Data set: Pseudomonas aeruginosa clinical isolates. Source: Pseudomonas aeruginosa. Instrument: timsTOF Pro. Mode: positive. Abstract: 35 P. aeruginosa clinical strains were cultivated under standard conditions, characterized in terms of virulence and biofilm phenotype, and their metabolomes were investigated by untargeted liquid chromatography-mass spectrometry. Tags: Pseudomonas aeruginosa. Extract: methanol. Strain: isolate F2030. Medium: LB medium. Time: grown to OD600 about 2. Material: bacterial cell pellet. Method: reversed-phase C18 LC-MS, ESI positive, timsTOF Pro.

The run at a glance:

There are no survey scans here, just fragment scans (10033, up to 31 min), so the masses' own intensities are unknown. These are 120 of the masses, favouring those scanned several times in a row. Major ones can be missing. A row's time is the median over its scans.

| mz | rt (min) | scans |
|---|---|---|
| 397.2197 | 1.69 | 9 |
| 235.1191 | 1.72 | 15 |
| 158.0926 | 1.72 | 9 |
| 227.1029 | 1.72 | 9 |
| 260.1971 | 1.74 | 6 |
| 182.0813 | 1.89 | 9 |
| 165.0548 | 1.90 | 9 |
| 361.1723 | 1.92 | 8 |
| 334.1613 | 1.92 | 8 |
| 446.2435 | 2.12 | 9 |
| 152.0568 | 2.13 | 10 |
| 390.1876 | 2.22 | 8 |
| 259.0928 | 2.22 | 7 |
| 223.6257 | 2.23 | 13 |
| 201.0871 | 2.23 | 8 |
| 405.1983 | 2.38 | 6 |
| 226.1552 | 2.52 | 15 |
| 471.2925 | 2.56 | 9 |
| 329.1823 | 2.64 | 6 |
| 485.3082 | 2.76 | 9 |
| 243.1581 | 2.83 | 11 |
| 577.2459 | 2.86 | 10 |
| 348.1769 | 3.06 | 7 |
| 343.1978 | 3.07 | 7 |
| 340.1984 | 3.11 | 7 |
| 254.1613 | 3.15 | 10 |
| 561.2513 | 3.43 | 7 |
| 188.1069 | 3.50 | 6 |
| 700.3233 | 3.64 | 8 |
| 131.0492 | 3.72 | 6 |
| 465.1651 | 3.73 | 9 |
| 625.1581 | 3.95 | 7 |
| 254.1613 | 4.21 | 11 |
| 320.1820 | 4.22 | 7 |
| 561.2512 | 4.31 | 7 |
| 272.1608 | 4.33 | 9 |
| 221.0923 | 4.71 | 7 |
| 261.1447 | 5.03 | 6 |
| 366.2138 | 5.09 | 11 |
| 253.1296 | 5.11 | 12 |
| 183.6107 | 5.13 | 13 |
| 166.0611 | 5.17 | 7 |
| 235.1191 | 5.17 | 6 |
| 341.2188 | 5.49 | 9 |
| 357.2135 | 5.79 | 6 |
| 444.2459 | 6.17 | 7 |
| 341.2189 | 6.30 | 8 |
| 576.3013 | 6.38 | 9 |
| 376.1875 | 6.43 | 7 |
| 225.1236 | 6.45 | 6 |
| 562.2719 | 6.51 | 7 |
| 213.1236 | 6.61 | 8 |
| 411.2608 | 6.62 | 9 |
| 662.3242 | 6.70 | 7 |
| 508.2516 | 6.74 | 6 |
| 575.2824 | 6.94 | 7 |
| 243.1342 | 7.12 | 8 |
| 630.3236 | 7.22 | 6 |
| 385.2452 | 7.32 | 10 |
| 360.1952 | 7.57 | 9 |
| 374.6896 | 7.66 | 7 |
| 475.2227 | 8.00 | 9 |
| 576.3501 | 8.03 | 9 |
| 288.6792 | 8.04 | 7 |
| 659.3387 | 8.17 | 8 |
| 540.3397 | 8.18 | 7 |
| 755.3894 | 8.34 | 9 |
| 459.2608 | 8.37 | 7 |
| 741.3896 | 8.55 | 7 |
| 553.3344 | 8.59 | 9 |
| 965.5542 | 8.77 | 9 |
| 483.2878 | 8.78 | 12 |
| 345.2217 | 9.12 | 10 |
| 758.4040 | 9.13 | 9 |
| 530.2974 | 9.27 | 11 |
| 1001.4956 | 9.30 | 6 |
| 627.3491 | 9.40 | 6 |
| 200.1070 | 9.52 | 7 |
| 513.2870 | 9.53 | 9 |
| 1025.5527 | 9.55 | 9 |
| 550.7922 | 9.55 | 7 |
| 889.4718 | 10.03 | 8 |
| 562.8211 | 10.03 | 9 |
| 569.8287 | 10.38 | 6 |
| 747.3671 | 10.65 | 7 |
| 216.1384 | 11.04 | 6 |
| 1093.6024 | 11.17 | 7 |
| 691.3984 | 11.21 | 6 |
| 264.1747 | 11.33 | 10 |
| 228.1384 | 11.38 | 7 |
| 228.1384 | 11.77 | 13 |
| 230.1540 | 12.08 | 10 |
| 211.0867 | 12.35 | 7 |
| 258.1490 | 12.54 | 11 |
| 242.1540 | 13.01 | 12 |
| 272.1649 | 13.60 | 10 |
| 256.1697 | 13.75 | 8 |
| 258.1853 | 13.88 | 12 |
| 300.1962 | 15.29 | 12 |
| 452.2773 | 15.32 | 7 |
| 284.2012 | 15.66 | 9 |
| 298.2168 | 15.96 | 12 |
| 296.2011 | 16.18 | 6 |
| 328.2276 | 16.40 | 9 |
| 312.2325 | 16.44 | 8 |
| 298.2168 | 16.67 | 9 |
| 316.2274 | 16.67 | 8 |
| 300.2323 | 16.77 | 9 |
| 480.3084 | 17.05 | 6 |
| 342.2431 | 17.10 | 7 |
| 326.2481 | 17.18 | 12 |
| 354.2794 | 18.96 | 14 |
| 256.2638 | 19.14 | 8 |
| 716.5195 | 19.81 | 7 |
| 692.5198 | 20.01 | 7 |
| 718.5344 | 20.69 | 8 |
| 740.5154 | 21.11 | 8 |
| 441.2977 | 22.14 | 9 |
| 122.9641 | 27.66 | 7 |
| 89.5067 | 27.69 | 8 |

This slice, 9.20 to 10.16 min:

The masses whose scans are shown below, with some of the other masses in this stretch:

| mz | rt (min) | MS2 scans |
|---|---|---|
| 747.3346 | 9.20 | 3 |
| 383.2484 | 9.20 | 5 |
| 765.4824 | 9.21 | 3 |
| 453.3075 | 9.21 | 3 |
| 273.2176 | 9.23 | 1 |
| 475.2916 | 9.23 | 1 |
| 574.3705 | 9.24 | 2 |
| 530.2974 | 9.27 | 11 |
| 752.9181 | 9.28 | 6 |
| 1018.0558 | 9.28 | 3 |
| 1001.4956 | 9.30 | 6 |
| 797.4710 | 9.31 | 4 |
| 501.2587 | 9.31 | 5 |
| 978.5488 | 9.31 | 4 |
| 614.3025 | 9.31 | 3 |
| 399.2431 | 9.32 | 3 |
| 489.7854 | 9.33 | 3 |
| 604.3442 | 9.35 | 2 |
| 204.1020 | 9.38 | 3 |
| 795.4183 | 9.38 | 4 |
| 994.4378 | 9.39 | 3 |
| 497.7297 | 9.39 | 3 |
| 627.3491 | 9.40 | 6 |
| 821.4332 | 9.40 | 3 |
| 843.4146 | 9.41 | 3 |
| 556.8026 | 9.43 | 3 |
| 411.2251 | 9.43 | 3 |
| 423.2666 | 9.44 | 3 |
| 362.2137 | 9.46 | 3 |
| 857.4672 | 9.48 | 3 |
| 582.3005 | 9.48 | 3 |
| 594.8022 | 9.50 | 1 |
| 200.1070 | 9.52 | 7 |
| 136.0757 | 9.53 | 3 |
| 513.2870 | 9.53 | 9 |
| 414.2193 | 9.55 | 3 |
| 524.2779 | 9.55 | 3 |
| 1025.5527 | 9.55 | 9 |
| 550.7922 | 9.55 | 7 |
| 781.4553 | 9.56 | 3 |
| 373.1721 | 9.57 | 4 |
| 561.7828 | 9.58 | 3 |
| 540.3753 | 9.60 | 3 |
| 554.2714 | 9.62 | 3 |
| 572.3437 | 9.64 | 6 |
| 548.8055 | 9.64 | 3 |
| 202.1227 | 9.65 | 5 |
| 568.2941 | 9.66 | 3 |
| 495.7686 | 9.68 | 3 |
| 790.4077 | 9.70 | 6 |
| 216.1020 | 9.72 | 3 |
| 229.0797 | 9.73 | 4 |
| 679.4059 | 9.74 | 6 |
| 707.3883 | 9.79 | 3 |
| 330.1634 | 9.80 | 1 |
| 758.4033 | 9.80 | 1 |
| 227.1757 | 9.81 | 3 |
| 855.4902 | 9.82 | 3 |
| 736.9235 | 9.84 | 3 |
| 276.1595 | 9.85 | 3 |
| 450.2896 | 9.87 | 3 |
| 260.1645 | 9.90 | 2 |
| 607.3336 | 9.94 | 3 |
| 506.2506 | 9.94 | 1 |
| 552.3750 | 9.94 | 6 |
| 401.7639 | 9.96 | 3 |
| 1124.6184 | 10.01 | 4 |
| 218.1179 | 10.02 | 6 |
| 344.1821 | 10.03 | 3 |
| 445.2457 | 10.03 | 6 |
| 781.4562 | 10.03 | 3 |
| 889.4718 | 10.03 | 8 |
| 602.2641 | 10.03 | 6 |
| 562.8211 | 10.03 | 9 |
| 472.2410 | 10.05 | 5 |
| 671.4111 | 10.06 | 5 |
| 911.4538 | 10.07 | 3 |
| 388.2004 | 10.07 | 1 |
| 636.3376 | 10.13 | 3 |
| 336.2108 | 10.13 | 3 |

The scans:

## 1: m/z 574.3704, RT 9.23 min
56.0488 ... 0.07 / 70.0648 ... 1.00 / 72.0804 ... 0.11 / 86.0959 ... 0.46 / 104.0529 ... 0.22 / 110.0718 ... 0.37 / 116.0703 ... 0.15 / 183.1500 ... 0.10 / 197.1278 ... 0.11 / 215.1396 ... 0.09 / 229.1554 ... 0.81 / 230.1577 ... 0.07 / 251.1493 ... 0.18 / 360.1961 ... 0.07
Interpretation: Ion formula probably C29H48N7O5+. This spectrum alone may not be enough to confirm it. (p = 0.61).
Peaks: 56.0488 = C3H6N+; 70.0648 = C4H8N+; 72.0804 = C4H10N+; 86.0959 = C5H12N+; 110.0718 = C5H8N3+; 116.0703 = C5H10NO2+; 183.1500 = C10H19N2O+; 197.1278 = C10H17N2O2+; 215.1396 = C10H19N2O3+; 229.1554 = C11H21N2O3+; 251.1493 = C10H17N7O+•

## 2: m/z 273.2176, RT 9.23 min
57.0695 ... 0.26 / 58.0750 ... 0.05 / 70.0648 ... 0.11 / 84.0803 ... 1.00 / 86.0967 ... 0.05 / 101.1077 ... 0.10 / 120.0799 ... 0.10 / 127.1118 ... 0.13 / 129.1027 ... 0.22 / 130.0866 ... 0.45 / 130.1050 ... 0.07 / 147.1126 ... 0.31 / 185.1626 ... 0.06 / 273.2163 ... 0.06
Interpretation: [M+H]+ of C14H28N2O3. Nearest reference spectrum Lys-C8:0, CCCCCCCC(=O)NC(CCCCN)C(=O)O; the fit is partial, so an isomer is as likely.
Peaks: 57.0695 = C4H9+; 84.0803 = C5H10N+; 101.1077 = C5H13N2+; 127.1118 = C8H15O+; 129.1027 = C6H13N2O+; 130.0866 = C6H12NO2+; 147.1126 = C6H15N2O2+; 273.2163 = C14H29N2O3+ (precursor)

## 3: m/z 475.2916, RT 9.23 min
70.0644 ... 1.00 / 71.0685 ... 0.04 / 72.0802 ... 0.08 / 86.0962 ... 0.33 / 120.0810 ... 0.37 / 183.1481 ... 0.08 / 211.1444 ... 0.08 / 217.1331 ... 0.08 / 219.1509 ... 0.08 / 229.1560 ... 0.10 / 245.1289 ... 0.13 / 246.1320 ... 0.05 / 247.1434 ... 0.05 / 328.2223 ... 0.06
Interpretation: Ion C25H39N4O5+, likely [M+H]+ of C25H38N4O5; structure open. (p = 0.95).
Candidates for C25H38N4O5 [M+H]+, with the chance of each: CCC(C)C(NC(=O)C1CCCN1C(=O)C(Cc1ccccc1)NC(=O)C(N)C(C)C)C(=O)O (in silico) 0.13; CC(C)CC(NC(=O)C1CCCN1C(=O)C(Cc1ccccc1)NC(=O)C(N)C(C)C)C(=O)O (in silico) 0.05; something else 0.82
Peaks: 70.0644 = C4H8N+; 72.0802 = C4H10N+; 86.0962 = C5H12N+; 120.0810 = C8H10N+; 211.1444 = C11H19N2O2+; 217.1331 = C13H17N2O+; 245.1289 = C14H17N2O2+; 247.1434 = C14H19N2O2+; 328.2223 = C16H30N3O4+

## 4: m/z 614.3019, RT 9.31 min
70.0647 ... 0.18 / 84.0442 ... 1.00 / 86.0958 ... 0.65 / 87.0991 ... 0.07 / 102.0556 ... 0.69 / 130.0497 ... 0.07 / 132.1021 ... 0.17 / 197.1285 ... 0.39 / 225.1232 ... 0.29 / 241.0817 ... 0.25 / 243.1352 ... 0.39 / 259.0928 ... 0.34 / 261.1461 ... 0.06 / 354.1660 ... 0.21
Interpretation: Ion C27H44N5O11+, likely [M+H]+ of C27H43N5O11; structure open. (p = 0.94). Class: Polypeptides.
Candidates for C27H43N5O11 [M+H]+, with the chance of each: CC(C)CC(NC(=O)C(CCC(=O)O)NC(=O)C(CCC(=O)O)NC(=O)C(CC(C)C)NC(=O)C1CCC(=O)N1)C(=O)O (in silico) 0.11; CCC(C)C(NC(=O)C(CCC(=O)O)NC(=O)C(CCC(=O)O)NC(=O)C(NC(=O)C1CCC(=O)N1)C(C)CC)C(=O)O (in silico) 0.05; something else 0.84
Peaks: 70.0647 = C4H8N+; 84.0442 = C4H6NO+; 86.0958 = C5H12N+; 102.0556 = C4H8NO2+; 130.0497 = C5H8NO3+; 132.1021 = C6H14NO2+; 197.1285 = C10H17N2O2+; 225.1232 = C11H17N2O3+; 241.0817 = C10H13N2O5+; 259.0928 = C10H15N2O6+; 354.1660 = C16H24N3O6+

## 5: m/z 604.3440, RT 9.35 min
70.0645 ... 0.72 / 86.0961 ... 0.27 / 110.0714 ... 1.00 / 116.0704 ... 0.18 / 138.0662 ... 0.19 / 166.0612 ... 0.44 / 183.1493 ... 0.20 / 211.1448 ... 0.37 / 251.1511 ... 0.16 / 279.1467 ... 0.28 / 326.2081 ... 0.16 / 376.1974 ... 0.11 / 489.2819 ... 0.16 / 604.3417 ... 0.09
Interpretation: Ion C29H46N7O7+, likely [M+H]+ of C29H45N7O7; structure open. (p = 0.96).
Peaks: 70.0645 = C4H8N+; 86.0961 = C5H12N+; 110.0714 = C5H8N3+; 116.0704 = C5H10NO2+; 138.0662 = C6H8N3O+; 166.0612 = C7H8N3O2+; 183.1493 = C10H19N2O+; 211.1448 = C11H19N2O2+; 251.1511 = C12H19N4O2+; 279.1467 = C15H21NO4+•; 376.1974 = C18H26N5O4+; 489.2819 = C24H37N6O5+; 604.3417 = C29H46N7O7+ (precursor)

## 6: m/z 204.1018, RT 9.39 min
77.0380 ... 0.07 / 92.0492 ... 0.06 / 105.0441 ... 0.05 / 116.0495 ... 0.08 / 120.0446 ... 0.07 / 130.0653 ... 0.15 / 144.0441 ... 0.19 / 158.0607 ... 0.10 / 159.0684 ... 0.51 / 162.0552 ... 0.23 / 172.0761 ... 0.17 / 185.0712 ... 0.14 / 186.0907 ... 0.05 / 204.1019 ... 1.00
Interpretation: The ion is C12H14NO2+. (p = 1.00).
Peaks: 77.0380 = C6H5+; 92.0492 = C6H6N+; 116.0495 = C8H6N+ (C4H8O2 lost); 120.0446 = C7H6NO+ (C5H8O lost); 130.0653 = C9H8N+ (C3H6O2 lost); 144.0441 = C9H6NO+ (C3H8O lost); 158.0607 = C10H8NO+ (C2H6O lost); 159.0684 = C10H9NO+•; 162.0552 = C9H8NO2+ (C3H6 lost); 172.0761 = C11H10NO+ (CH4O lost); 186.0907 = C12H12NO+ (H2O lost); 204.1019 = C12H14NO2+ (precursor)

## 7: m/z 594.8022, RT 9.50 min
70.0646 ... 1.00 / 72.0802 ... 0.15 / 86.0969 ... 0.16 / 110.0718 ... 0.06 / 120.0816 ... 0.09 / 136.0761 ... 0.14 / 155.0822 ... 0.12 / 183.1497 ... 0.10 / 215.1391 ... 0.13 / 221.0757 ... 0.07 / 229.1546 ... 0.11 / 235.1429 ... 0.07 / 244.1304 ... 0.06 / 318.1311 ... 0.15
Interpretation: By mass alone: 136.0761 C8H10NO+, 86.0969 C5H12N+, 72.0802 C4H10N+, 70.0646 C4H8N+.

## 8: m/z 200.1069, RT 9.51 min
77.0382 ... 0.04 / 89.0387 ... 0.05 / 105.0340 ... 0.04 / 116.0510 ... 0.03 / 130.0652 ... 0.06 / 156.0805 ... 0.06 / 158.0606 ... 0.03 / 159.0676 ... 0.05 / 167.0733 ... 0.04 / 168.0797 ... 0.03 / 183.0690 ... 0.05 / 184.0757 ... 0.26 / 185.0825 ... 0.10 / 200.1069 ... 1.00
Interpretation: Neutral losses: CH4O to 168.0797, C3H6 to 158.0606. By mass alone: 156.0805 C11H10N+, 130.0652 C9H8N+, 89.0387 C7H5+, 77.0382 C6H5+.

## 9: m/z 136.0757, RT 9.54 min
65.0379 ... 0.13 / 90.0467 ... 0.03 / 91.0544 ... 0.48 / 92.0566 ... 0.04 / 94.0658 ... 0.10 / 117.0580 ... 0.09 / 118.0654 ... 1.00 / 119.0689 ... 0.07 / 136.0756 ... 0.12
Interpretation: The ion is C8H10NO+. (p = 1.00).
Peaks: 65.0379 = C5H5+ (C3H5NO lost); 91.0544 = C7H7+ (CH3NO lost); 94.0658 = C6H8N+ (C2H2O lost); 118.0654 = C8H8N+ (H2O lost); 136.0756 = C8H10NO+ (precursor)

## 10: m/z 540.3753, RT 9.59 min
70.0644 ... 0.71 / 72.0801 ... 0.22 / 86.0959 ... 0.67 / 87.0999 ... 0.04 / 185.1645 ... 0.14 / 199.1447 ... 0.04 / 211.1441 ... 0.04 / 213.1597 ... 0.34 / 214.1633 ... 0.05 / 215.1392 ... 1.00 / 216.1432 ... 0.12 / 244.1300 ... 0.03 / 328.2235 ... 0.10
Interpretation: Ion C27H50N5O6+, likely [M+H]+ of C27H49N5O6; structure open. (p = 0.96).
Peaks: 70.0644 = C4H8N+; 72.0801 = C4H10N+; 86.0959 = C5H12N+; 185.1645 = C10H21N2O+; 199.1447 = C10H19N2O2+; 213.1597 = C11H21N2O2+; 215.1392 = C10H19N2O3+; 328.2235 = C16H30N3O4+

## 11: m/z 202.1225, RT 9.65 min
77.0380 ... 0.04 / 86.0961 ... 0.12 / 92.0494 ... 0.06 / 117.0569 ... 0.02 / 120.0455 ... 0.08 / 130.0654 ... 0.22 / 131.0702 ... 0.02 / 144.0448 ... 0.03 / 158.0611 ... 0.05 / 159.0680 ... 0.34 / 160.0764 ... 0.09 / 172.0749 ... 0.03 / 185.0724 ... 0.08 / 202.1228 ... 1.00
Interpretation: Ion C13H16NO+, likely [M+H]+ of C13H15NO; structure open. (p = 0.98).
Candidates for C13H15NO [M+H]+, with the chance of each: 2-butyl-1H-quinolin-4-one, CCCCc1cc(=O)c2ccccc2[nH]1 0.38; 2-(2-methylpropyl)-1H-quinolin-4-one, CC(C)Cc1cc(=O)c2ccccc2[nH]1 0.16; something else 0.46
Peaks: 77.0380 = C6H5+; 86.0961 = C5H12N+; 92.0494 = C6H6N+; 130.0654 = C9H8N+ (C4H8O lost); 144.0448 = C9H6NO+ (C4H10 lost); 158.0611 = C10H8NO+ (C3H8 lost); 159.0680 = C10H9NO+•; 160.0764 = C10H10NO+ (C3H6 lost); 172.0749 = C11H10NO+ (C2H6 lost); 202.1228 = C13H16NO+ (precursor)

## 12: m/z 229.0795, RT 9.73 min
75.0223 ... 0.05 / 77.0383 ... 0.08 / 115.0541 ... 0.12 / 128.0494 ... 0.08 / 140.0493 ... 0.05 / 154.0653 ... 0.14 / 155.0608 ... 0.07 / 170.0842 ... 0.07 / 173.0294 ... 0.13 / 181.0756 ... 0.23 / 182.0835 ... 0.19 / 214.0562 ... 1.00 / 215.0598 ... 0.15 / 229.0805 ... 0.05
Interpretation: Ion C13H13N2S+, likely [M+H]+ of C13H12N2S; structure open. (p = 0.92).
Candidates for C13H12N2S [M+H]+, with the chance of each: 1-methyl-4-methylthio-beta-carboline, CSc1cnc(C)c2[nH]c3ccccc3c12 0.41; CSc1ccc2c(c1)[nH]c1c(C)nccc12 (in silico) 0.03; CSc1cc2c([nH]c3ccccc32)c(C)n1 (in silico) 0.03; something else 0.53
Peaks: 77.0383 = C6H5+; 115.0541 = C9H7+; 128.0494 = C9H6N+; 140.0493 = C10H6N+ (C3H7NS lost); 154.0653 = C11H8N+ (C2H5NS lost); 155.0608 = C10H7N2+ (C3H6S lost); 173.0294 = C10H7NS+•; 181.0756 = C12H9N2+ (CH4S lost); 182.0835 = C12H10N2+•; 214.0562 = C12H10N2S+•; 229.0805 = C13H13N2S+ (precursor)

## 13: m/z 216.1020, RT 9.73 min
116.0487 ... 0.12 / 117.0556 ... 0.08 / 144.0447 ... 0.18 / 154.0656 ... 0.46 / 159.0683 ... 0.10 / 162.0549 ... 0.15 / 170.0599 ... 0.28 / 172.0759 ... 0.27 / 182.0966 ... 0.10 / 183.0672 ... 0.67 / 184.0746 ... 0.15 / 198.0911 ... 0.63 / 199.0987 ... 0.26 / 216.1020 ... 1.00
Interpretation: Ion C13H14NO2+, likely [M+H]+ of C13H13NO2; structure open. (p = 0.95).
Peaks: 116.0487 = C8H6N+; 144.0447 = C9H6NO+ (C4H8O lost); 154.0656 = C11H8N+ (C2H6O2 lost); 159.0683 = C10H9NO+•; 162.0549 = C9H8NO2+ (C4H6 lost); 170.0599 = C11H8NO+ (C2H6O lost); 172.0759 = C11H10NO+ (C2H4O lost); 183.0672 = C12H9NO+•; 198.0911 = C13H12NO+ (H2O lost); 199.0987 = C13H13NO+•; 216.1020 = C13H14NO2+ (precursor)

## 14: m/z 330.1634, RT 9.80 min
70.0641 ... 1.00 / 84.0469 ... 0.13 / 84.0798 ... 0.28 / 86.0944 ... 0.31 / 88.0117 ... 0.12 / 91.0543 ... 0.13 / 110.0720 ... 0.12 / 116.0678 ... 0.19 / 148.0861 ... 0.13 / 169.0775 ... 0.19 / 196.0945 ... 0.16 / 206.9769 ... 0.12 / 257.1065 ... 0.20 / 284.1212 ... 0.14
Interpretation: Neutral losses: C2H6O to 284.1212. By mass alone: 91.0543 C7H7+.

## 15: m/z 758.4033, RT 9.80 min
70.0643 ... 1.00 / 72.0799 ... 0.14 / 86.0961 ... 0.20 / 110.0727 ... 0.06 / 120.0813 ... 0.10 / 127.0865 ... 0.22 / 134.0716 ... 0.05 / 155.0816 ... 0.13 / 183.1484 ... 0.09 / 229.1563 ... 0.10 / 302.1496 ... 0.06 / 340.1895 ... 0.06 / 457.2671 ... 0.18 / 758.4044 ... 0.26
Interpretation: By mass alone: 155.0816 C7H11N2O2+, 134.0716 C7H8N3+, 127.0865 C6H11N2O+, 120.0813 C8H10N+, 86.0961 C5H12N+.

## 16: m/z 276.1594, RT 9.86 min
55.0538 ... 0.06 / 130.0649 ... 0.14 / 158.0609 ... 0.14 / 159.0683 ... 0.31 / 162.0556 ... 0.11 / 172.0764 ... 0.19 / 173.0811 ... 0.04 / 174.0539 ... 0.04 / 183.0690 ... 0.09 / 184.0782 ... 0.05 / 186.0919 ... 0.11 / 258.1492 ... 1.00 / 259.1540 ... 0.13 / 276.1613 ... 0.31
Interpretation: Ion C16H22NO3+, likely [M+H]+ of C16H21NO3; structure open. (p = 0.91).
Peaks: 55.0538 = C4H7+; 130.0649 = C9H8N+; 158.0609 = C10H8NO+; 159.0683 = C10H9NO+•; 162.0556 = C9H8NO2+; 172.0764 = C11H10NO+; 186.0919 = C12H12NO+ (C4H10O2 lost); 258.1492 = C16H20NO2+ (H2O lost); 276.1613 = C16H22NO3+ (precursor)

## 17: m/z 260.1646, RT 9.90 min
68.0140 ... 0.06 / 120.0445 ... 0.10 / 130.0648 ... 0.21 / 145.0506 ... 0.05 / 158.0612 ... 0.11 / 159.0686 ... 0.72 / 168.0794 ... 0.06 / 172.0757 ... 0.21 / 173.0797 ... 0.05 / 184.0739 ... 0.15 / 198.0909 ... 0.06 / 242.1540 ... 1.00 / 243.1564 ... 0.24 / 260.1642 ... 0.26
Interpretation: Ion C16H22NO2+, likely [M+H]+ of C16H21NO2; structure open. (p = 0.96). Class: Quinolines and derivatives.
Candidates for C16H21NO2 [M+H]+, with the chance of each: 2-(1-hydroxyheptyl)-1H-quinolin-4-one, CCCCCCC(O)c1cc(=O)c2ccccc2[nH]1 0.27; 2-(7-hydroxyheptyl)-1H-quinolin-4-one, O=c1cc(CCCCCCCO)[nH]c2ccccc12 0.04; 2-heptyl-3-hydroxy-3H-quinolin-4-one, CCCCCCCC1=Nc2ccccc2C(=O)C1O 0.03; something else 0.66
Peaks: 68.0140 = C3H2NO+; 120.0445 = C7H6NO+; 130.0648 = C9H8N+; 159.0686 = C10H9NO+•; 172.0757 = C11H10NO+ (C5H12O lost); 198.0909 = C13H12NO+; 242.1540 = C16H20NO+ (H2O lost); 260.1642 = C16H22NO2+ (precursor)

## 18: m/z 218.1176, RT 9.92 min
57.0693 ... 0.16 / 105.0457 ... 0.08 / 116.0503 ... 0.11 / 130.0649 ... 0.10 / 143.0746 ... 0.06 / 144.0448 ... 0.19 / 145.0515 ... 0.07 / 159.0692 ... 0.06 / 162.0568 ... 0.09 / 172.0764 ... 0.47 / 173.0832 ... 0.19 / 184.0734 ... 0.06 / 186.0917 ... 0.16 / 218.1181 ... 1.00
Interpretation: Ion C13H16NO2+, likely [M+H]+ of C13H15NO2; structure open. (p = 0.94).
Candidates for C13H15NO2 [M+H]+, with the chance of each: 3-tert-butyl-2-hydroxyisoquinolin-1-one, CC(C)(C)c1cc2ccccc2c(=O)n1O 0.10; something else 0.90
Peaks: 57.0693 = C4H9+; 116.0503 = C8H6N+; 130.0649 = C9H8N+ (C4H8O2 lost); 144.0448 = C9H6NO+ (C4H10O lost); 145.0515 = C9H7NO+•; 172.0764 = C11H10NO+ (C2H6O lost); 173.0832 = C11H11NO+•; 186.0917 = C12H12NO+ (CH4O lost); 218.1181 = C13H16NO2+ (precursor)

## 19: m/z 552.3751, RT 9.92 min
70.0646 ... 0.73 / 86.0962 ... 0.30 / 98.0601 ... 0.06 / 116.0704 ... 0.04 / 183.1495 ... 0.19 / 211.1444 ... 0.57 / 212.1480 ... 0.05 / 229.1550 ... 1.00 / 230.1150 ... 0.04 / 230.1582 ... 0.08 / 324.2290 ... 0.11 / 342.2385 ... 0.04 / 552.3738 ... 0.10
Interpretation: Ion C28H50N5O6+, likely [M+H]+ of C28H49N5O6; structure open. (p = 0.93).
Candidates for C28H49N5O6 [M+H]+, with the chance of each: CC(C)CC(N)C(=O)N1CCCC1C(=O)NC(CC(C)C)C(=O)N1CCCC1C(=O)NC(CC(C)C)C(=O)O 0.23; CCC(C)C(N)C(=O)N1CCCC1C(=O)NC(C(=O)N1CCCC1C(=O)NC(C(=O)O)C(C)CC)C(C)CC (in silico) 0.08; something else 0.69
Peaks: 70.0646 = C4H8N+; 86.0962 = C5H12N+; 98.0601 = C5H8NO+; 183.1495 = C10H19N2O+; 211.1444 = C11H19N2O2+; 229.1550 = C11H21N2O3+; 324.2290 = C17H30N3O3+; 552.3738 = C28H50N5O6+ (precursor)

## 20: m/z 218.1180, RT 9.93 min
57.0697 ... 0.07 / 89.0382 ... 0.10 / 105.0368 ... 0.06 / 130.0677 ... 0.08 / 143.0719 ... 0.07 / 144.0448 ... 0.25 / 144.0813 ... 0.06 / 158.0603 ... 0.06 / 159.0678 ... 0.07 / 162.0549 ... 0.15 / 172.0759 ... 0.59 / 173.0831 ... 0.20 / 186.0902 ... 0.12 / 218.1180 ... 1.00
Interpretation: Ion C13H16NO2+, likely [M+H]+ of C13H15NO2; structure open. (p = 0.94).
Candidates for C13H15NO2 [M+H]+, with the chance of each: 3-tert-butyl-2-hydroxyisoquinolin-1-one, CC(C)(C)c1cc2ccccc2c(=O)n1O 0.10; something else 0.90
Peaks: 57.0697 = C4H9+; 89.0382 = C7H5+; 144.0448 = C9H6NO+ (C4H10O lost); 144.0813 = C10H10N+ (C3H6O2 lost); 158.0603 = C10H8NO+ (C3H8O lost); 159.0678 = C10H9NO+•; 162.0549 = C9H8NO2+ (C4H8 lost); 172.0759 = C11H10NO+ (C2H6O lost); 173.0831 = C11H11NO+•; 218.1180 = C13H16NO2+ (precursor)

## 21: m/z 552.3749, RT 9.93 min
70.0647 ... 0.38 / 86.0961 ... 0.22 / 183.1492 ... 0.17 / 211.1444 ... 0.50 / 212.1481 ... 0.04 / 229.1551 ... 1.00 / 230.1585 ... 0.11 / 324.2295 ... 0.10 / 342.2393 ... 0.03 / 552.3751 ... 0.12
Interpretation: Ion C28H50N5O6+, likely [M+H]+ of C28H49N5O6; structure open. (p = 0.97).
Candidates for C28H49N5O6 [M+H]+, with the chance of each: CC(C)CC(N)C(=O)N1CCCC1C(=O)NC(CC(C)C)C(=O)N1CCCC1C(=O)NC(CC(C)C)C(=O)O 0.33; CCC(C)C(N)C(=O)N1CCCC1C(=O)NC(C(=O)N1CCCC1C(=O)NC(C(=O)O)C(C)CC)C(C)CC (in silico) 0.10; something else 0.57
Peaks: 70.0647 = C4H8N+; 86.0961 = C5H12N+; 183.1492 = C10H19N2O+; 211.1444 = C11H19N2O2+; 229.1551 = C11H21N2O3+; 552.3751 = C28H50N5O6+ (precursor)

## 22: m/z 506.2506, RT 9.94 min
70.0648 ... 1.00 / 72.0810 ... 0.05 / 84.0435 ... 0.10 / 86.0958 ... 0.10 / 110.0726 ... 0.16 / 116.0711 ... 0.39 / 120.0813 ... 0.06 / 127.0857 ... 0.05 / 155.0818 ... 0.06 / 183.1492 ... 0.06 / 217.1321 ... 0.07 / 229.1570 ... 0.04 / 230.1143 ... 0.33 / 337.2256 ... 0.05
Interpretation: By mass alone: 155.0818 C7H11N2O2+, 120.0813 C8H10N+, 116.0711 C5H10NO2+, 70.0648 C4H8N+.

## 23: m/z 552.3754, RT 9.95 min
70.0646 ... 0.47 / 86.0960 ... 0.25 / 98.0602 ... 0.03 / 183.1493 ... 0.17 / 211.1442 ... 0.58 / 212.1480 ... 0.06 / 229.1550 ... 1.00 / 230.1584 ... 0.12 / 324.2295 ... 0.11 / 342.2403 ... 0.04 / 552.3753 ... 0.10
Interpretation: Ion C28H50N5O6+, likely [M+H]+ of C28H49N5O6; structure open. (p = 0.96).
Candidates for C28H49N5O6 [M+H]+, with the chance of each: CC(C)CC(N)C(=O)N1CCCC1C(=O)NC(CC(C)C)C(=O)N1CCCC1C(=O)NC(CC(C)C)C(=O)O 0.33; CCC(C)C(N)C(=O)N1CCCC1C(=O)NC(C(=O)N1CCCC1C(=O)NC(C(=O)O)C(C)CC)C(C)CC (in silico) 0.10; something else 0.57
Peaks: 70.0646 = C4H8N+; 86.0960 = C5H12N+; 183.1493 = C10H19N2O+; 211.1442 = C11H19N2O2+; 229.1550 = C11H21N2O3+; 552.3753 = C28H50N5O6+ (precursor)

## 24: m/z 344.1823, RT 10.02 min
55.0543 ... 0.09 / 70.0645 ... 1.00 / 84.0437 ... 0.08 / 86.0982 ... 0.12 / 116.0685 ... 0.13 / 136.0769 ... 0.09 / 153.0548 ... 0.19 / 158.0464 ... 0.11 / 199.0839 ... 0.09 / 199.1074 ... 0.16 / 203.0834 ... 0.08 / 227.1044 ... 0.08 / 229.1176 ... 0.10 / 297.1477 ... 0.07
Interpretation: Ion formula probably C15H26N3O6+. (p = 0.60).
Peaks: 55.0543 = C4H7+; 70.0645 = C4H8N+; 84.0437 = C4H6NO+; 153.0548 = C8H9O3+; 199.1074 = C9H15N2O3+; 229.1176 = C10H17N2O4+

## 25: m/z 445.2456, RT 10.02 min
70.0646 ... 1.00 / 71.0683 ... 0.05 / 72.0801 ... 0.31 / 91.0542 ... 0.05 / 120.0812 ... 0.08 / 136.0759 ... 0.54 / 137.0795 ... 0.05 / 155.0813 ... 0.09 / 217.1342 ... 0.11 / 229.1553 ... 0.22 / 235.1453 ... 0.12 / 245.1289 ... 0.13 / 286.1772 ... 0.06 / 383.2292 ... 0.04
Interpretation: By mass alone: 155.0813 C7H11N2O2+, 136.0759 C8H10NO+, 120.0812 C8H10N+, 91.0542 C7H7+, 70.0646 C4H8N+.

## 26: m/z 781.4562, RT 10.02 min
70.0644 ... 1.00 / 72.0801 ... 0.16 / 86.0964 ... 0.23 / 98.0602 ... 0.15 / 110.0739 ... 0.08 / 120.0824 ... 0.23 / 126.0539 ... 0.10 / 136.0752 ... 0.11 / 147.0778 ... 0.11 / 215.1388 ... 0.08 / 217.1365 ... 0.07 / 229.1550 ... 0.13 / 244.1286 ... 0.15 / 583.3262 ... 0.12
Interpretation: By mass alone: 98.0602 C5H8NO+, 86.0964 C5H12N+.

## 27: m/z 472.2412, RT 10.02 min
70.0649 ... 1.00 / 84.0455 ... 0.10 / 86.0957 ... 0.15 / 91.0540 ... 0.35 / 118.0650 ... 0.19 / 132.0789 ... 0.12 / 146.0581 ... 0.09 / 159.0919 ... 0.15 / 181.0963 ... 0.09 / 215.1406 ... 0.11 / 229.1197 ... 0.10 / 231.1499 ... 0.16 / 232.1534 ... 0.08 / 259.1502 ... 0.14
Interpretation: Ion formula probably C20H34N5O8+. This spectrum alone may not be enough to confirm it. (p = 0.62).
Peaks: 70.0649 = C4H8N+; 86.0957 = C5H12N+; 91.0540 = C7H7+; 118.0650 = C8H8N+; 159.0919 = C10H11N2+; 231.1499 = C14H19N2O+

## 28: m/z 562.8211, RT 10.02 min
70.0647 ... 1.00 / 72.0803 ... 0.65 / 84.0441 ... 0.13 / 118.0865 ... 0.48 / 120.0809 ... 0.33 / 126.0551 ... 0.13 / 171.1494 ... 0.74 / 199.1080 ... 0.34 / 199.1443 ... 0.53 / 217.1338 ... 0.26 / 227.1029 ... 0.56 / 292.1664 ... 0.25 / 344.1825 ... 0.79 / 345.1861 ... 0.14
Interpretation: By mass alone: 171.1494 C9H19N2O+, 126.0551 C6H8NO2+, 120.0809 C8H10N+, 118.0865 C5H12NO2+, 84.0441 C4H6NO+, 72.0803 C4H10N+, 70.0647 C4H8N+.

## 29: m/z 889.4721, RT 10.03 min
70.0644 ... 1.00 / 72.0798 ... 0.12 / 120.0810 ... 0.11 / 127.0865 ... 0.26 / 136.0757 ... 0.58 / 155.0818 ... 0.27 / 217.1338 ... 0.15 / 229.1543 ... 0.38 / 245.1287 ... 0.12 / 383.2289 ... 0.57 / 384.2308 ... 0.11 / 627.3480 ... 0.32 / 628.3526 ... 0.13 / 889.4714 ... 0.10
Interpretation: By mass alone: 155.0818 C7H11N2O2+, 136.0757 C8H10NO+, 127.0865 C6H11N2O+, 120.0810 C8H10N+.

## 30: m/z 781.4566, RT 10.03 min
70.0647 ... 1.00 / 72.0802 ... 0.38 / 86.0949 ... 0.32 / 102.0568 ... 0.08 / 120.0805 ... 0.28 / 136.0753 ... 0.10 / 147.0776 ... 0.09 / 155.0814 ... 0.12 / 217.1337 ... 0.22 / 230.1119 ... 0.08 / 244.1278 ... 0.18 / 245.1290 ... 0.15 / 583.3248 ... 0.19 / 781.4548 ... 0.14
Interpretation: By mass alone: 155.0814 C7H11N2O2+, 120.0805 C8H10N+, 72.0802 C4H10N+, 70.0647 C4H8N+.

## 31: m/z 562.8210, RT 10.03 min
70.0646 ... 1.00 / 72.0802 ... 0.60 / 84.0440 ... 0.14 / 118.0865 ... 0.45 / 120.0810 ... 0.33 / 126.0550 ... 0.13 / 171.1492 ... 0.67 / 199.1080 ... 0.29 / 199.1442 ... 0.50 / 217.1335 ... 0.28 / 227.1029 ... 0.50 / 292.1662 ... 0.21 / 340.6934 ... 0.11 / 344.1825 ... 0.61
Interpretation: By mass alone: 171.1492 C9H19N2O+, 126.0550 C6H8NO2+, 120.0810 C8H10N+, 118.0865 C5H12NO2+, 84.0440 C4H6NO+, 72.0802 C4H10N+, 70.0646 C4H8N+.

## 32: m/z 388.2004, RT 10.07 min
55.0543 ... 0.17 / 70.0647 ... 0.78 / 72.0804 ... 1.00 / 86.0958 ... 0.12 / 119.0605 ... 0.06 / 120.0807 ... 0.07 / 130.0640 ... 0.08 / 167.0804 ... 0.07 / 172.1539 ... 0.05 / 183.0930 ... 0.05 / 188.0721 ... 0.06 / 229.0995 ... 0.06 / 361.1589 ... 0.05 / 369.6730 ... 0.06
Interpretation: By mass alone: 120.0807 C8H10N+, 119.0605 C7H7N2+, 72.0804 C4H10N+, 70.0647 C4H8N+, 55.0543 C4H7+.

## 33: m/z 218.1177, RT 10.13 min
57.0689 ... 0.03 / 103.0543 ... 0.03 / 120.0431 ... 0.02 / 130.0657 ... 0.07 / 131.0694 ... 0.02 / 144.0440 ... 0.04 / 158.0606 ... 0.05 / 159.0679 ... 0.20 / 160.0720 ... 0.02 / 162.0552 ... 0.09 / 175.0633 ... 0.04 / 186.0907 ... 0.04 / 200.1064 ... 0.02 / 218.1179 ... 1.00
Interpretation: Ion C13H16NO2+, likely [M+H]+ of C13H15NO2; structure open. (p = 0.99).
Candidates for C13H15NO2 [M+H]+, with the chance of each: CC(C)Cc1cc(=O)c2ccccc2n1O (in silico) 0.06; 2-butyl-1-hydroxyquinolin-4-one, CCCCc1cc(=O)c2ccccc2n1O 0.05; 3-butyl-4-hydroxyquinolin-2(1H)-one, CCCCc1c(O)c2ccccc2[nH]c1=O 0.04; something else 0.85
Peaks: 57.0689 = C4H9+; 103.0543 = C8H7+; 130.0657 = C9H8N+ (C4H8O2 lost); 144.0440 = C9H6NO+ (C4H10O lost); 158.0606 = C10H8NO+ (C3H8O lost); 159.0679 = C10H9NO+•; 162.0552 = C9H8NO2+ (C4H8 lost); 175.0633 = C10H9NO2+•; 186.0907 = C12H12NO+ (CH4O lost); 200.1064 = C13H14NO+ (H2O lost); 218.1179 = C13H16NO2+ (precursor)

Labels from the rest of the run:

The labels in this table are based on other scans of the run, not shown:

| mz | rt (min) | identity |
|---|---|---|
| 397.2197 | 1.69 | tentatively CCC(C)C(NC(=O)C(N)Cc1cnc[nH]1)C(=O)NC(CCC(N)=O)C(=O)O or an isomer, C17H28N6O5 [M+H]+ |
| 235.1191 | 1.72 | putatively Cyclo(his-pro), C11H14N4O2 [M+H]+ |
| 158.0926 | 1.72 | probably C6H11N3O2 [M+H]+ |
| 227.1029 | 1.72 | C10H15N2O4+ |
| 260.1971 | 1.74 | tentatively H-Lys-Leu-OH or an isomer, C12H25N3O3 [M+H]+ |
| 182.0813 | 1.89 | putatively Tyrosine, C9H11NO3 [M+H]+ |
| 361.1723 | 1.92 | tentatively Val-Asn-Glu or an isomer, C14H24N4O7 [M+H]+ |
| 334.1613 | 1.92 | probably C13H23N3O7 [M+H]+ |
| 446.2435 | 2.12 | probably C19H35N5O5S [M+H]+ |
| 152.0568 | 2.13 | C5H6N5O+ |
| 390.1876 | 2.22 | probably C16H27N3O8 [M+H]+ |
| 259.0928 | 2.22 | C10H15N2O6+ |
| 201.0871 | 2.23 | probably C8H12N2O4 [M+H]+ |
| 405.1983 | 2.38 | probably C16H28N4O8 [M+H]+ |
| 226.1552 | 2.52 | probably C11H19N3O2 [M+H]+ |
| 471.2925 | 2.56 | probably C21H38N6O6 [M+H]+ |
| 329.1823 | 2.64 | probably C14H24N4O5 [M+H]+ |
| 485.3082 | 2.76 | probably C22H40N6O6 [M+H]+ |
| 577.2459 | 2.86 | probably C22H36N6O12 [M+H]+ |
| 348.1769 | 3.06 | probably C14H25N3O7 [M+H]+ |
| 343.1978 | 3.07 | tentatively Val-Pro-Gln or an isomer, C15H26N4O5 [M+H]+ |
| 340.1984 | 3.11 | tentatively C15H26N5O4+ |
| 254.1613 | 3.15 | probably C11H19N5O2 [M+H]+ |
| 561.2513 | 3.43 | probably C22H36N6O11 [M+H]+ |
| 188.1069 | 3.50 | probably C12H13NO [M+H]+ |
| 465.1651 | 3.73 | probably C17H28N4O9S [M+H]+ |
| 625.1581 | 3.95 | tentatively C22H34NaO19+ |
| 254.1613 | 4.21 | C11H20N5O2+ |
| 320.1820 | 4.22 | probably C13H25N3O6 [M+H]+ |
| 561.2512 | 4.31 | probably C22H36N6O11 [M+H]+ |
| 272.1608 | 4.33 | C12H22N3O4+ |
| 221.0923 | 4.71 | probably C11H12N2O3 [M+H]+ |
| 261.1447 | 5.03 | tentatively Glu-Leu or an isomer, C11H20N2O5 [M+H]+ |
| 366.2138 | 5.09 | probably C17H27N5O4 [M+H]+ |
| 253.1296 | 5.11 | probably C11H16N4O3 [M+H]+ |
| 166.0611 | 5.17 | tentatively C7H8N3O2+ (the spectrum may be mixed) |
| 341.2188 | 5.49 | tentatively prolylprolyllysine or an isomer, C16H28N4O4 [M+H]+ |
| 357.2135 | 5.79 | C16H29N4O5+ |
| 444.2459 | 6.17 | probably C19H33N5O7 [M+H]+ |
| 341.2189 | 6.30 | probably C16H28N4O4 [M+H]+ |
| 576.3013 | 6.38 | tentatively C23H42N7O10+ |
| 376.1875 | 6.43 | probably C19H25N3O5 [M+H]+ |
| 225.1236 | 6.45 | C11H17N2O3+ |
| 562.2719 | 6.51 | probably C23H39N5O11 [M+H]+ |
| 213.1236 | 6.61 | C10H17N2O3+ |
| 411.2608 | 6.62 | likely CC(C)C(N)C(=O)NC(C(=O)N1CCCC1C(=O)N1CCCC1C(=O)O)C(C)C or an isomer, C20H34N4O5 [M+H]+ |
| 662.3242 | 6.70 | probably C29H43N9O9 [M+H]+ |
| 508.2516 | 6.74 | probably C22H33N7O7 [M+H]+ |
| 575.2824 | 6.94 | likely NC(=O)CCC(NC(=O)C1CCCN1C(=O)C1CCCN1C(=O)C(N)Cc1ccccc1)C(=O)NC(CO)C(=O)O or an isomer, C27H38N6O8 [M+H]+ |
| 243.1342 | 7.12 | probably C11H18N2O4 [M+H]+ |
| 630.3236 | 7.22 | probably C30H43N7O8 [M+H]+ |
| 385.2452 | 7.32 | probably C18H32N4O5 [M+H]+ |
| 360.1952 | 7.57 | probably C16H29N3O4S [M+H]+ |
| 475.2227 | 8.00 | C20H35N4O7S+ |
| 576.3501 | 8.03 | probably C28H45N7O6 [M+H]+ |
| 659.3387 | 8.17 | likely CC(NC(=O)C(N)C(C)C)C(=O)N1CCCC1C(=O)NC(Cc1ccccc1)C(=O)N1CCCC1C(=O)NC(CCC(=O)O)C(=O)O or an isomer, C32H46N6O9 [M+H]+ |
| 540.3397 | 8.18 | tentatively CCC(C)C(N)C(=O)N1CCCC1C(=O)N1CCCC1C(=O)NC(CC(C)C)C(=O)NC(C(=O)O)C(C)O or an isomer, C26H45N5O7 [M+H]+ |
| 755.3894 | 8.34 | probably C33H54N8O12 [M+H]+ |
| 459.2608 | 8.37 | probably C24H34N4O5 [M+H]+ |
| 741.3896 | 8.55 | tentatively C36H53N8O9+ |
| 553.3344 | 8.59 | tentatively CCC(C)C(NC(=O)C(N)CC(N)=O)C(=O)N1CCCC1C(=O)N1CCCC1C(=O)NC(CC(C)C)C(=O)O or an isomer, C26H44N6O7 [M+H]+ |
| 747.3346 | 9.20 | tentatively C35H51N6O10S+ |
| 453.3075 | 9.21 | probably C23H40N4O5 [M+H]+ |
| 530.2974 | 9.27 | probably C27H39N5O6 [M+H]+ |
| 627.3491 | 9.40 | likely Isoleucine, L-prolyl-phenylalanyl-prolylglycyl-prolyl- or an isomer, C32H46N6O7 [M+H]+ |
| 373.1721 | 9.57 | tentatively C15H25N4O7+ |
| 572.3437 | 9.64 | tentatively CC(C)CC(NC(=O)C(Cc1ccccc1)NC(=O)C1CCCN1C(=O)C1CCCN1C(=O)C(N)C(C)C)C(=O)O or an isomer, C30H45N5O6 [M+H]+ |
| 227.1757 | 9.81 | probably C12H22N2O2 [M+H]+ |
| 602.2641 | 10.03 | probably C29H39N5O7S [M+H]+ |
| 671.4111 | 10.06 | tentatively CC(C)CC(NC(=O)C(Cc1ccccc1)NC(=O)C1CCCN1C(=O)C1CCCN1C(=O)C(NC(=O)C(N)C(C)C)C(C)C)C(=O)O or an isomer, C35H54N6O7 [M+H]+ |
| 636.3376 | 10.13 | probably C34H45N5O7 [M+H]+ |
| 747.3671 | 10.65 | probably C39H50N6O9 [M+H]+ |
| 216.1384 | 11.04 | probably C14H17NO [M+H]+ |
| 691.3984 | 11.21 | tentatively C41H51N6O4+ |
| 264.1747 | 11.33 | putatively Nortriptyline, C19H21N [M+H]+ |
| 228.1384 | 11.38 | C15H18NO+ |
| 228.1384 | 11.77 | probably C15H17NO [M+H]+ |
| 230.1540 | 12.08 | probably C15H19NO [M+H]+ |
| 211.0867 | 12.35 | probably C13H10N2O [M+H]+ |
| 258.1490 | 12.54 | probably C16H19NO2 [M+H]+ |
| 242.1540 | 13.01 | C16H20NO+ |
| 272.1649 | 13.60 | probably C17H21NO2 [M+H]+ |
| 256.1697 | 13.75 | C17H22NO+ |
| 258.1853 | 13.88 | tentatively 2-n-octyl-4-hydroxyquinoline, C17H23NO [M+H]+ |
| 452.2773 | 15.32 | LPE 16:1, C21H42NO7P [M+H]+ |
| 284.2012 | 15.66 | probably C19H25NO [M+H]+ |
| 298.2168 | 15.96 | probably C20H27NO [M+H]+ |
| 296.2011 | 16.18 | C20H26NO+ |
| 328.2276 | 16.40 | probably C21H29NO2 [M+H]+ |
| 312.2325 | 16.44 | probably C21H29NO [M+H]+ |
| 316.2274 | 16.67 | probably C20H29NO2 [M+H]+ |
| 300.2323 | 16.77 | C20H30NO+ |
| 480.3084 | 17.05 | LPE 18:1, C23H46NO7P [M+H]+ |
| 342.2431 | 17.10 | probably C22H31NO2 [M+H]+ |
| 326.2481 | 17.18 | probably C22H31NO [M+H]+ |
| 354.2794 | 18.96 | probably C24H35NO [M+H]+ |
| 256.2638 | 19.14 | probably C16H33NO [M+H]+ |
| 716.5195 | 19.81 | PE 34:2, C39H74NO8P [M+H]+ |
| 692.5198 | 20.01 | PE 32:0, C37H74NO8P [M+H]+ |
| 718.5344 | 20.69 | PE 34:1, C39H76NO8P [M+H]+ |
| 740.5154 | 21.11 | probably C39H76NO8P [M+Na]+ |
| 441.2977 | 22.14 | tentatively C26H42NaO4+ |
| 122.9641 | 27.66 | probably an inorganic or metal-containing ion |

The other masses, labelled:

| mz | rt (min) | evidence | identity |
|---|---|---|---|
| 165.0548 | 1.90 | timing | probably [M+H-NH3]+ of the molecule that gives 182.0813 (putatively Tyrosine) |
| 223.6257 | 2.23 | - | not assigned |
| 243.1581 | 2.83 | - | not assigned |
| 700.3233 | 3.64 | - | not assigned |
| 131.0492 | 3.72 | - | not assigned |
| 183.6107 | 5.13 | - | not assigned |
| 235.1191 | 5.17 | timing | probably [M+H-H2O]+ of the molecule that gives 253.1296 (C11H16N4O3) |
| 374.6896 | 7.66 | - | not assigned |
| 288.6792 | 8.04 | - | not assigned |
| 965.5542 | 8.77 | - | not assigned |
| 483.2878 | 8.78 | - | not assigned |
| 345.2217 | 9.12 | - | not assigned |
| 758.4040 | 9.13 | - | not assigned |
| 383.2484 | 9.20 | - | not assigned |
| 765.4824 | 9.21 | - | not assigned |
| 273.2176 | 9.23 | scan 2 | tentatively Lys-C8:0 or an isomer, C14H28N2O3 [M+H]+ |
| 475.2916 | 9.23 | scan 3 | probably C25H38N4O5 [M+H]+ |
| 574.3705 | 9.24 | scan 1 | tentatively C29H48N7O5+ |
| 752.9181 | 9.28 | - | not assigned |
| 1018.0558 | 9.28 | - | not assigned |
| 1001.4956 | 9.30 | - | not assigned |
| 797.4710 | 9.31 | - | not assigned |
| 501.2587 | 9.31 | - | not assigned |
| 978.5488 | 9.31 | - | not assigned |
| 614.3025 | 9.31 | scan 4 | probably C27H43N5O11 [M+H]+ |
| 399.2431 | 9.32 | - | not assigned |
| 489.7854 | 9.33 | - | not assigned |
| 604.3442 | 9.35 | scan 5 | probably C29H45N7O7 [M+H]+ |
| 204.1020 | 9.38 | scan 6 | C12H14NO2+ |
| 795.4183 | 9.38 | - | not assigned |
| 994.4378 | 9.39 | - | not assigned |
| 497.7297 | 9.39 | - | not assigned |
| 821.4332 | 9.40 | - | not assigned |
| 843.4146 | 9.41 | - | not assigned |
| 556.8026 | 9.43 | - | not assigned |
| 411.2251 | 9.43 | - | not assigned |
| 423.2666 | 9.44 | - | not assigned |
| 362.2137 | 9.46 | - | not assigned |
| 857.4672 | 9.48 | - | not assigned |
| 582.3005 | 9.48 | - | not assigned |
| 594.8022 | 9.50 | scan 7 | not assigned |
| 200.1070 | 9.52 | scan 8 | not assigned |
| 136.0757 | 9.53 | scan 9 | C8H10NO+ |
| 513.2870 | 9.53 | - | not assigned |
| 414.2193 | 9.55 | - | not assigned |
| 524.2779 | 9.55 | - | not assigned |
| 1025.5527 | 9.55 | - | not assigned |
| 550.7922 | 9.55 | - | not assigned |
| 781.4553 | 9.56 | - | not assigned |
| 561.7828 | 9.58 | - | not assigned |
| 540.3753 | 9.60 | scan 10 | probably C27H49N5O6 [M+H]+ |
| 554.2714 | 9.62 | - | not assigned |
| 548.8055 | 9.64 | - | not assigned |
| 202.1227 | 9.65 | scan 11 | probably C13H15NO [M+H]+ |
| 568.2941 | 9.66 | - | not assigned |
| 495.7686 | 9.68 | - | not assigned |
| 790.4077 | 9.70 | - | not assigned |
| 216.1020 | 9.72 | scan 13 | probably C13H13NO2 [M+H]+ |
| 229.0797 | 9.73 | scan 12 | probably C13H12N2S [M+H]+ |
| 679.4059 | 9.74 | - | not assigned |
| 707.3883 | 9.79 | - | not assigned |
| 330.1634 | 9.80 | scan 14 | not assigned |
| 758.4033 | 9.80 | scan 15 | not assigned |
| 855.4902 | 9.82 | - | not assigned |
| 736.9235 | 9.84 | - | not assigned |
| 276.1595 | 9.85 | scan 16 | probably C16H21NO3 [M+H]+ |
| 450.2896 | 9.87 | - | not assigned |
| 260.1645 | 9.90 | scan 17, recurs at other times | probably C16H21NO2 [M+H]+ (perhaps background, or a peak's tail) |
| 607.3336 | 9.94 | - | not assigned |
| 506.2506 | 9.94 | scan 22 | not assigned |
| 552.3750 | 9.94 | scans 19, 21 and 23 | probably C28H49N5O6 [M+H]+ |
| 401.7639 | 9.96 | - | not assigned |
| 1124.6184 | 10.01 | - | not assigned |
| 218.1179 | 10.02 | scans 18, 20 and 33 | probably C13H15NO2 [M+H]+ |
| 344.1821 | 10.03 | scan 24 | tentatively C15H26N3O6+ |
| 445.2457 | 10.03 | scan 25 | not assigned |
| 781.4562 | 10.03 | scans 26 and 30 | not assigned |
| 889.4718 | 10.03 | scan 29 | not assigned |
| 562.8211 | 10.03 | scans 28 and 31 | not assigned |
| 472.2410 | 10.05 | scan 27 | tentatively C20H34N5O8+ |
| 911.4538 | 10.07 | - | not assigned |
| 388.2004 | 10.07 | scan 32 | not assigned |
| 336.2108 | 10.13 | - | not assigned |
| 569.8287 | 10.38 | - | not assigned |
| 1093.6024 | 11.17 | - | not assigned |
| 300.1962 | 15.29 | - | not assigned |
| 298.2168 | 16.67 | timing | probably [M+H-H2O]+ of the molecule that gives 316.2274 (C20H29NO2) |
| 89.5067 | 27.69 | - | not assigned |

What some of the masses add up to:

- At 1.89 min, 2 masses probably come from one molecule, putatively Tyrosine (C9H11NO3): 182.0813 [M+H]+ and 165.0548 [M+H-NH3]+.
- At 5.11 min, 2 masses probably come from one molecule, C11H16N4O3: 253.1296 [M+H]+ and 235.1191 [M+H-H2O]+.
- At 16.67 min, 2 masses probably come from one molecule, C20H29NO2: 316.2274 [M+H]+ and 298.2168 [M+H-H2O]+.